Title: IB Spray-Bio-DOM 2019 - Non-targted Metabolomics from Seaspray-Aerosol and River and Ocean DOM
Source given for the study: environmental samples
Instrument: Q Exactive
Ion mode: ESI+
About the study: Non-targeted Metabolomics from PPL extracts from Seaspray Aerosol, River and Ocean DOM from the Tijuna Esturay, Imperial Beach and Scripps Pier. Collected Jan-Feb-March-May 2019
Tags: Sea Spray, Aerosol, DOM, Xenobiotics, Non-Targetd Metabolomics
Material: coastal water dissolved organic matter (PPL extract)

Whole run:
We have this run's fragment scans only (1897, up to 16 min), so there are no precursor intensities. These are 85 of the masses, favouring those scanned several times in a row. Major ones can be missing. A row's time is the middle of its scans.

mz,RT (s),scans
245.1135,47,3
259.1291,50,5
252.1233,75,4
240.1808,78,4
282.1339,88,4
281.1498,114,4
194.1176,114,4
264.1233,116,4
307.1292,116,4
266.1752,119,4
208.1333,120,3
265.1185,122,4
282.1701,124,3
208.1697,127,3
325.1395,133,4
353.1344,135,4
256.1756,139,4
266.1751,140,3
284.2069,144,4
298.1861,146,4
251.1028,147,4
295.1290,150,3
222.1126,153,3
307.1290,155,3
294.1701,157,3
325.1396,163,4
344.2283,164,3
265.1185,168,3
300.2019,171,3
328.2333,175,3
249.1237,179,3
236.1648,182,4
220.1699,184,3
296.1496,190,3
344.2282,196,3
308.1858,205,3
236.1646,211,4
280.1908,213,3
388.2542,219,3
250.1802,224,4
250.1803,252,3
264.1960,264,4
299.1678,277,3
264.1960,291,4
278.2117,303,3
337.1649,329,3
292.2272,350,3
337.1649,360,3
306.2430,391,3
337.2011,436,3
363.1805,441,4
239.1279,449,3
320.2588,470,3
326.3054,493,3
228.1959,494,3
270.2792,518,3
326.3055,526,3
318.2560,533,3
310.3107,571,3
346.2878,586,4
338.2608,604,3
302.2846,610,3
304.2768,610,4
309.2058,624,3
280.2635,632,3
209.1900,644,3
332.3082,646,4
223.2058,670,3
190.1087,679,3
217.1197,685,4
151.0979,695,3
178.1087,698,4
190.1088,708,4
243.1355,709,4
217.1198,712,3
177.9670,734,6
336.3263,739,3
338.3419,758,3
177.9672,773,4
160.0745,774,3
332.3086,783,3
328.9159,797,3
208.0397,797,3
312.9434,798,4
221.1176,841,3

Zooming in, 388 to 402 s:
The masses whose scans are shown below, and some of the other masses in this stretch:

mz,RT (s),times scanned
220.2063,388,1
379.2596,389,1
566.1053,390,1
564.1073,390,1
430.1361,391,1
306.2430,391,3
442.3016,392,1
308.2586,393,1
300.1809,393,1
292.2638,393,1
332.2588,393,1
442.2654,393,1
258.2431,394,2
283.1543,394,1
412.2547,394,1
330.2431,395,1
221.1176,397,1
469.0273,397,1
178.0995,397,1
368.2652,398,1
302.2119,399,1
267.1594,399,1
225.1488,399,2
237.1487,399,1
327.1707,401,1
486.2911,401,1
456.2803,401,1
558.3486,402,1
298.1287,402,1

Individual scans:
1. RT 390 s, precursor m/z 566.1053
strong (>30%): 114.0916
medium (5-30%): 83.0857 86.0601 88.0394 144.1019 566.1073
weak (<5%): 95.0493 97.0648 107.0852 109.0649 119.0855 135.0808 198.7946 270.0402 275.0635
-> By mass alone: 144.1019 C7H14NO2+, 114.0916 C6H12NO+, 88.0394 C3H6NO2+, 86.0601 C4H8NO+, 83.0857 C6H11+. Tentative formulas, best first: C29H21NNaO10+, score 0.24.

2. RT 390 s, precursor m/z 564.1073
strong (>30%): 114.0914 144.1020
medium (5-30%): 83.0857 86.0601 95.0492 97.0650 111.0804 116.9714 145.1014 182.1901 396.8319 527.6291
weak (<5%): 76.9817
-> By mass alone: 145.1014 C11H13+, 144.1020 C7H14NO2+, 114.0914 C6H12NO+, 111.0804 C7H11O+, 97.0650 C6H9O+, 95.0492 C6H7O+, 86.0601 C4H8NO+, 83.0857 C6H11+. Tentative formulas, best first: C16H27N3O17P+, score 0.25.

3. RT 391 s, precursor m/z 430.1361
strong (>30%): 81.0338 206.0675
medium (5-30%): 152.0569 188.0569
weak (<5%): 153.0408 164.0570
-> By mass alone: 81.0338 C5H5O+.

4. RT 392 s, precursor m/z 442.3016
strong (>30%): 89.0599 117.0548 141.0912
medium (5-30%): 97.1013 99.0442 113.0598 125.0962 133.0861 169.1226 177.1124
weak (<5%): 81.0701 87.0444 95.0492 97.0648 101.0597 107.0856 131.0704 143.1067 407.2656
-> Ion C20H44NO9+, likely [M+NH4]+ of C20H40O9; structure open. This scan alone may not settle the call.
Fragment ions: 177.1124 C8H17O4+; 169.1226 C10H17O2+; 141.0912 C8H13O2+; 133.0861 C6H13O3+; 125.0962 C8H13O+; 117.0548 C5H9O3+; 113.0598 C6H9O2+; 99.0442 C5H7O2+; 97.1013 C7H13+; 97.0648 C6H9O+; 89.0599 C4H9O2+; 87.0444 C4H7O2+

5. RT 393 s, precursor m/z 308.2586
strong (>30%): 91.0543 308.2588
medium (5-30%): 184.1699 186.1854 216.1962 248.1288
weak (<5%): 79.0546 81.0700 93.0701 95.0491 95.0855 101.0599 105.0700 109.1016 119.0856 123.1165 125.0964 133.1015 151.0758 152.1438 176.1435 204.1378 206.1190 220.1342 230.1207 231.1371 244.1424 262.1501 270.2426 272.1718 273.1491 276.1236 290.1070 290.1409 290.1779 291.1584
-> Ion C19H34NO2+, likely [M+H]+ of C19H33NO2; structure open.
Fragment ions: 308.2588 C19H34NO2+ precursor; 216.1962 C12H26NO2+; 186.1854 C11H24NO+; 184.1699 C11H22NO+; 176.1435 C12H18N+; 91.0543 C7H7+; 81.0700 C6H9+

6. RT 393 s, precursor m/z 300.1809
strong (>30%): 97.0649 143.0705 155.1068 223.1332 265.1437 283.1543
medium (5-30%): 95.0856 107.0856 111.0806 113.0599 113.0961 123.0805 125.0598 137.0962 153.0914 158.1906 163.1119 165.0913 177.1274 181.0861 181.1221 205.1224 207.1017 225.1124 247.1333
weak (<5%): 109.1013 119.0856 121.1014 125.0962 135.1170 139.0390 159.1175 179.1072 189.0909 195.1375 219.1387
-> Ion C15H26NO5+, likely [M+NH4]+ of C15H22O5; structure open.
Fragment ions: 283.1543 C15H23O5+; 265.1437 C15H21O4+; 247.1333 C15H19O3+; 225.1124 C12H17O4+; 223.1332 C13H19O3+; 207.1017 C12H15O3+; 205.1224 C13H17O2+; 181.1221 C11H17O2+; 181.0861 C10H13O3+; 179.1072 C11H15O2+; 177.1274 C12H17O+; 165.0913 C10H13O2+; 163.1119 C11H15O+; 159.1175 C12H15+; 155.1068 C9H15O2+; 153.0914 C9H13O2+; 143.0705 C7H11O3+; 137.0962 C9H13O+; 125.0962 C8H13O+; 125.0598 C7H9O2+; 123.0805 C8H11O+; 113.0961 C7H13O+; 113.0599 C6H9O2+; 111.0806 C7H11O+; 107.0856 C8H11+; 97.0649 C6H9O+; 95.0856 C7H11+

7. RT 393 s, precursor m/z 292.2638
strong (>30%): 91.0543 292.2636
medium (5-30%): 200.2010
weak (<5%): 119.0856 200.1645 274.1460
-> Ion C19H34NO+, likely [M]+ of C19H34NO; structure open. Likely class: Benzene and substituted derivatives.
Candidates, with the chance of each: C[N+](C)(CCCCCCCCCCO)Cc1ccccc1 as [M]+ (in silico) 0.16; 12-(benzylamino)dodecan-1-ol, OCCCCCCCCCCCCNCc1ccccc1 as [M+H]+ 0.06; not listed 0.78
Fragment ions: 292.2636 C19H34NO+ precursor; 200.2010 C12H26NO+; 91.0543 C7H7+

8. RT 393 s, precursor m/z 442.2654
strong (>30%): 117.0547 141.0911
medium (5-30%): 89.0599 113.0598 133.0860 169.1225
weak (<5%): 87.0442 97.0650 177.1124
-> Ion C19H40NO10+, likely [M+NH4]+ of C19H36O10; structure open. This scan alone may not settle the call.
Fragment ions: 169.1225 C10H17O2+; 141.0911 C8H13O2+; 133.0860 C6H13O3+; 117.0547 C5H9O3+; 113.0598 C6H9O2+; 97.0650 C6H9O+; 89.0599 C4H9O2+

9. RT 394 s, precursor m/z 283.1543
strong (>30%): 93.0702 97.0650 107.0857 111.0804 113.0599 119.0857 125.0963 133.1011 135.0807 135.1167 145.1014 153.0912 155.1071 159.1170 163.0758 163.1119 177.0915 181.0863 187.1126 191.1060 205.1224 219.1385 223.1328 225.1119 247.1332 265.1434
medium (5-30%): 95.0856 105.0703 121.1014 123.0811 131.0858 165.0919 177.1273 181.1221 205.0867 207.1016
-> Appears at about the same time as scan 6, and together they fit one molecule, C15H22O5, as [M+NH4]+ there and [M+H]+ here. The ion is then C15H23O5+.
Fragment ions: 265.1434 C15H21O4+; 247.1332 C15H19O3+; 225.1119 C12H17O4+; 223.1328 C13H19O3+; 219.1385 C14H19O2+; 207.1016 C12H15O3+; 205.1224 C13H17O2+; 205.0867 C12H13O3+; 191.1060 C12H15O2+; 187.1126 C13H15O+; 181.1221 C11H17O2+; 181.0863 C10H13O3+; 177.1273 C12H17O+; 177.0915 C11H13O2+; 165.0919 C10H13O2+; 163.1119 C11H15O+; 163.0758 C10H11O2+; 159.1170 C12H15+; 155.1071 C9H15O2+; 153.0912 C9H13O2+; 145.1014 C11H13+; 135.1167 C10H15+; 135.0807 C9H11O+; 133.1011 C10H13+; 131.0858 C10H11+; 125.0963 C8H13O+; 123.0811 C8H11O+; 121.1014 C9H13+; 119.0857 C9H11+; 113.0599 C6H9O2+; 111.0804 C7H11O+; 107.0857 C8H11+; 105.0703 C8H9+; 97.0650 C6H9O+; 95.0856 C7H11+; 93.0702 C7H9+

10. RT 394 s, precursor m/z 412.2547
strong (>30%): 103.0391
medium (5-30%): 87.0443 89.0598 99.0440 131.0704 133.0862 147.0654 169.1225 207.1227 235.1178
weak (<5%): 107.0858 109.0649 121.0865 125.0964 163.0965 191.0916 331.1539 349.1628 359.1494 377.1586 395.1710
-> Ion C18H38NO9+, likely [M+NH4]+ of C18H34O9; structure open. Likely class: Carboxylic acids and derivatives.
Fragment ions: 235.1178 C10H19O6+; 207.1227 C9H19O5+; 169.1225 C10H17O2+; 147.0654 C6H11O4+; 133.0862 C6H13O3+; 131.0704 C6H11O3+; 103.0391 C4H7O3+; 99.0440 C5H7O2+; 89.0598 C4H9O2+; 87.0443 C4H7O2+

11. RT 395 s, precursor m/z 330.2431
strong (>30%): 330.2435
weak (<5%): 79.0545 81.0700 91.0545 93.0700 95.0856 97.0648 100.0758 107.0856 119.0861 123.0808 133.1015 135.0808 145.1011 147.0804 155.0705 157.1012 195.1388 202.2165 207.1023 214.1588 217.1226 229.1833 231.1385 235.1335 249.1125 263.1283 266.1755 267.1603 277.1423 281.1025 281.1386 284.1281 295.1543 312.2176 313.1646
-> Best ion formula, uncertain: C21H32NO2+.
Candidates, with the chance of each: dydrogesterone, CC(=O)C1CCC2C3C=CC4=CC(=O)CCC4(C)C3CCC12C as [M+NH4]+ 0.06; Androisoxazole, CC12Cc3conc3CC1CCC1C2CCC2(C)C1CCC2(C)O as [M+H]+ 0.03; CC12CCC(=O)C=C1C=CC1C2CCC2(C)C(CCON)CCC12 as [M+H]+ 0.03; not listed 0.88
Fragment ions: 330.2435 C21H32NO2+ precursor; 231.1385 C15H19O2+; 229.1833 C16H23N+•; 217.1226 C14H17O2+; 214.1588 C15H20N+; 195.1388 C12H19O2+; 157.1012 C12H13+; 147.0804 C10H11O+; 145.1011 C11H13+; 135.0808 C9H11O+; 133.1015 C10H13+; 123.0808 C8H11O+; 119.0861 C9H11+; 107.0856 C8H11+; 100.0758 C5H10NO+; 97.0648 C6H9O+; 95.0856 C7H11+; 93.0700 C7H9+; 91.0545 C7H7+; 81.0700 C6H9+; 79.0545 C6H7+

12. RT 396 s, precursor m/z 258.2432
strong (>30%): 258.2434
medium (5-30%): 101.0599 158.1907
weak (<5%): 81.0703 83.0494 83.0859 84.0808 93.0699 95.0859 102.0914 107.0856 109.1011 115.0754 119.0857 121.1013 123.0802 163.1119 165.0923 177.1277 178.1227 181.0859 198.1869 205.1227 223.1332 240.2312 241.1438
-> Ion C15H32NO2+, likely [M]+ of C15H32NO2; structure open.
Candidates for C15H32NO2 [M]+, with the chance of each: CCCCCCCC[N+](C)(C)CCCCC(=O)O (in silico) 0.20; not listed 0.80
Fragment ions: 258.2434 C15H32NO2+ precursor; 158.1907 C10H24N+; 123.0802 C8H11O+; 121.1013 C9H13+; 119.0857 C9H11+; 115.0754 C6H11O2+; 107.0856 C8H11+; 102.0914 C5H12NO+; 101.0599 C5H9O2+; 95.0859 C7H11+; 93.0699 C7H9+; 84.0808 C5H10N+; 83.0859 C6H11+; 83.0494 C5H7O+

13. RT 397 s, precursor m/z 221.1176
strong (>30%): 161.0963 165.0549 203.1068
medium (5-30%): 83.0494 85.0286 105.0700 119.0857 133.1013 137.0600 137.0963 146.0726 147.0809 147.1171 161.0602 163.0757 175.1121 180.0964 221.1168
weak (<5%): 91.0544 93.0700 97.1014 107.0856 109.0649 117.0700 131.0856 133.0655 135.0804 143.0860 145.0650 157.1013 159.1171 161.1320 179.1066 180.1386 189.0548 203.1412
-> Ion formula C13H17O3+; adduct and structure open.
Fragment ions: 221.1168 C13H17O3+ precursor; 203.1068 C13H15O2+; 179.1066 C11H15O2+; 175.1121 C12H15O+; 165.0549 C9H9O3+; 163.0757 C10H11O2+; 161.0963 C11H13O+; 161.0602 C10H9O2+; 157.1013 C12H13+; 147.1171 C11H15+; 147.0809 C10H11O+; 143.0860 C11H11+; 137.0963 C9H13O+; 137.0600 C8H9O2+; 133.1013 C10H13+; 119.0857 C9H11+; 105.0700 C8H9+; 91.0544 C7H7+; 85.0286 C4H5O2+; 83.0494 C5H7O+

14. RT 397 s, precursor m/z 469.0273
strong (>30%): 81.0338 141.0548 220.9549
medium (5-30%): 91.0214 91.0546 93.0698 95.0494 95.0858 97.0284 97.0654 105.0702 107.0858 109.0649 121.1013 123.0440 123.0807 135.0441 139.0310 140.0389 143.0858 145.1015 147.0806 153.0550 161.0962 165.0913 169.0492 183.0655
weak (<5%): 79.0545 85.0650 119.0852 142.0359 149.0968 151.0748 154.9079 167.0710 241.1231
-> By mass alone: 165.0913 C10H13O2+, 153.0550 C8H9O3+, 145.1015 C11H13+, 143.0858 C11H11+, 141.0548 C7H9O3+, 123.0807 C8H11O+, 123.0440 C7H7O2+, 121.1013 C9H13+, 109.0649 C7H9O+, 107.0858 C8H11+, 105.0702 C8H9+, 97.0284 C5H5O2+, 95.0858 C7H11+, 95.0494 C6H7O+, 93.0698 C7H9+, 91.0546 C7H7+, 81.0338 C5H5O+. Tentative formulas, best first: C13H20NaO13P2+, score 0.23.

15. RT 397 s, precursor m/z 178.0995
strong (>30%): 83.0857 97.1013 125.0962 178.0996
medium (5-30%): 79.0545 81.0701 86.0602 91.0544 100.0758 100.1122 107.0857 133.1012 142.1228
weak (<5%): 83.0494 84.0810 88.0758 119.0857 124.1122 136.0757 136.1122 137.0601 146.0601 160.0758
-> Tentatively 8-chlorooctanamide, NC(=O)CCCCCCCCl (C8H16ClNO, [M+H]+). Likely class: Fatty Acyls.
Candidates for C8H16ClNO [M+H]+, with the chance of each: 8-chlorooctanamide, NC(=O)CCCCCCCCl 0.64; not listed 0.36
Fragment ions: 178.0996 C8H17ClNO+ precursor; 142.1228 C8H16NO+; 100.1122 C6H14N+; 100.0758 C5H10NO+; 97.1013 C7H13+; 86.0602 C4H8NO+; 83.0857 C6H11+; 81.0701 C6H9+; 79.0545 C6H7+

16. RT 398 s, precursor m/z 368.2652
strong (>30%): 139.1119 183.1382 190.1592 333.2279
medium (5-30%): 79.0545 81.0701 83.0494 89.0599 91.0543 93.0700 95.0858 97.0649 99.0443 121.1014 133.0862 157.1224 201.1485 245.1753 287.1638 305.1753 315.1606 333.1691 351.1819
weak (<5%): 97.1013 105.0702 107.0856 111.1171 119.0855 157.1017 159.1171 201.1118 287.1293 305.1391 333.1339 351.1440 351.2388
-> Ion formula C17H38NO7+; adduct and structure open.
Fragment ions: 351.2388 C17H35O7+; 333.2279 C17H33O6+; 201.1485 C11H21O3+; 201.1118 C10H17O4+; 190.1592 C13H20N+; 183.1382 C11H19O2+; 157.1224 C9H17O2+; 139.1119 C9H15O+; 133.0862 C6H13O3+; 121.1014 C9H13+; 107.0856 C8H11+; 99.0443 C5H7O2+; 97.1013 C7H13+; 97.0649 C6H9O+; 95.0858 C7H11+; 93.0700 C7H9+; 91.0543 C7H7+; 89.0599 C4H9O2+; 83.0494 C5H7O+; 81.0701 C6H9+; 79.0545 C6H7+

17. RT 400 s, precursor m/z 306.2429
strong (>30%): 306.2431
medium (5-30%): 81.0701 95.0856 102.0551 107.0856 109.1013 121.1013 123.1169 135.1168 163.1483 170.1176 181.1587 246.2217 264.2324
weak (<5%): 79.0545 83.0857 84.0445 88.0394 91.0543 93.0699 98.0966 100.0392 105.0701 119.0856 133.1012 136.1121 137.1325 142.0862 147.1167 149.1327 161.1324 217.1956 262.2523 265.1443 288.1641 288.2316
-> Ion formula C19H32NO2+; adduct and structure open.
Fragment ions: 306.2431 C19H32NO2+ precursor; 288.2316 C19H30NO+; 264.2324 C17H30NO+; 262.2523 C18H32N+; 246.2217 C17H28N+; 217.1956 C16H25+; 181.1587 C12H21O+; 170.1176 C9H16NO2+; 163.1483 C12H19+; 161.1324 C12H17+; 149.1327 C11H17+; 147.1167 C11H15+; 142.0862 C7H12NO2+; 137.1325 C10H17+; 136.1121 C9H14N+; 135.1168 C10H15+; 133.1012 C10H13+; 123.1169 C9H15+; 121.1013 C9H13+; 119.0856 C9H11+; 109.1013 C8H13+; 107.0856 C8H11+; 105.0701 C8H9+; 102.0551 C4H8NO2+; 100.0392 C4H6NO2+; 98.0966 C6H12N+; 95.0856 C7H11+; 93.0699 C7H9+; 91.0543 C7H7+; 88.0394 C3H6NO2+; 84.0445 C4H6NO+; 83.0857 C6H11+; 81.0701 C6H9+; 79.0545 C6H7+

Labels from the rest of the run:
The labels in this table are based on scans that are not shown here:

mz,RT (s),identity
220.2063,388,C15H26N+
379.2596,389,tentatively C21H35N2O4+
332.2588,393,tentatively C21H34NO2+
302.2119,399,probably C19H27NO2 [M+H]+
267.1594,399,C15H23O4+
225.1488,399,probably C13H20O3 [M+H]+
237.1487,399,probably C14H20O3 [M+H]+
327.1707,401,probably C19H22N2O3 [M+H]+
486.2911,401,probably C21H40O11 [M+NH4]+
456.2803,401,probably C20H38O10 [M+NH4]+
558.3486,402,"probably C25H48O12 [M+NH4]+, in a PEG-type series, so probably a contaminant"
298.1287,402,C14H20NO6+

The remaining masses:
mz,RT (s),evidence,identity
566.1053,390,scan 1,unknown
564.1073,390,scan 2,unknown
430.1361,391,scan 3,unknown
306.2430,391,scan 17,C19H32NO2+
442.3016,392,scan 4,probably C20H40O9 [M+NH4]+
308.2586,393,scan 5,probably C19H33NO2 [M+H]+
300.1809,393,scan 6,probably C15H22O5 [M+NH4]+
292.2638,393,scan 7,probably C19H34NO [M]+
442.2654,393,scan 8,probably C19H36O10 [M+NH4]+
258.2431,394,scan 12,probably C15H32NO2 [M]+
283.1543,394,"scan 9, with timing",probably [M+H]+ of the molecule that gives 300.1809 (C15H22O5)
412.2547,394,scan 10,probably C18H34O9 [M+NH4]+
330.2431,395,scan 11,tentatively C21H32NO2+
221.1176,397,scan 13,C13H17O3+
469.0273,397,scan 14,unknown
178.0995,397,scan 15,"tentatively 8-chlorooctanamide, C8H16ClNO [M+H]+"
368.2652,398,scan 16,"C17H38NO7+, in a PEG-type series, so probably a contaminant"

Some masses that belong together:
- At 393 s, 2 masses probably come from one molecule, C15H22O5: 300.1809 [M+NH4]+ and 283.1543 [M+H]+.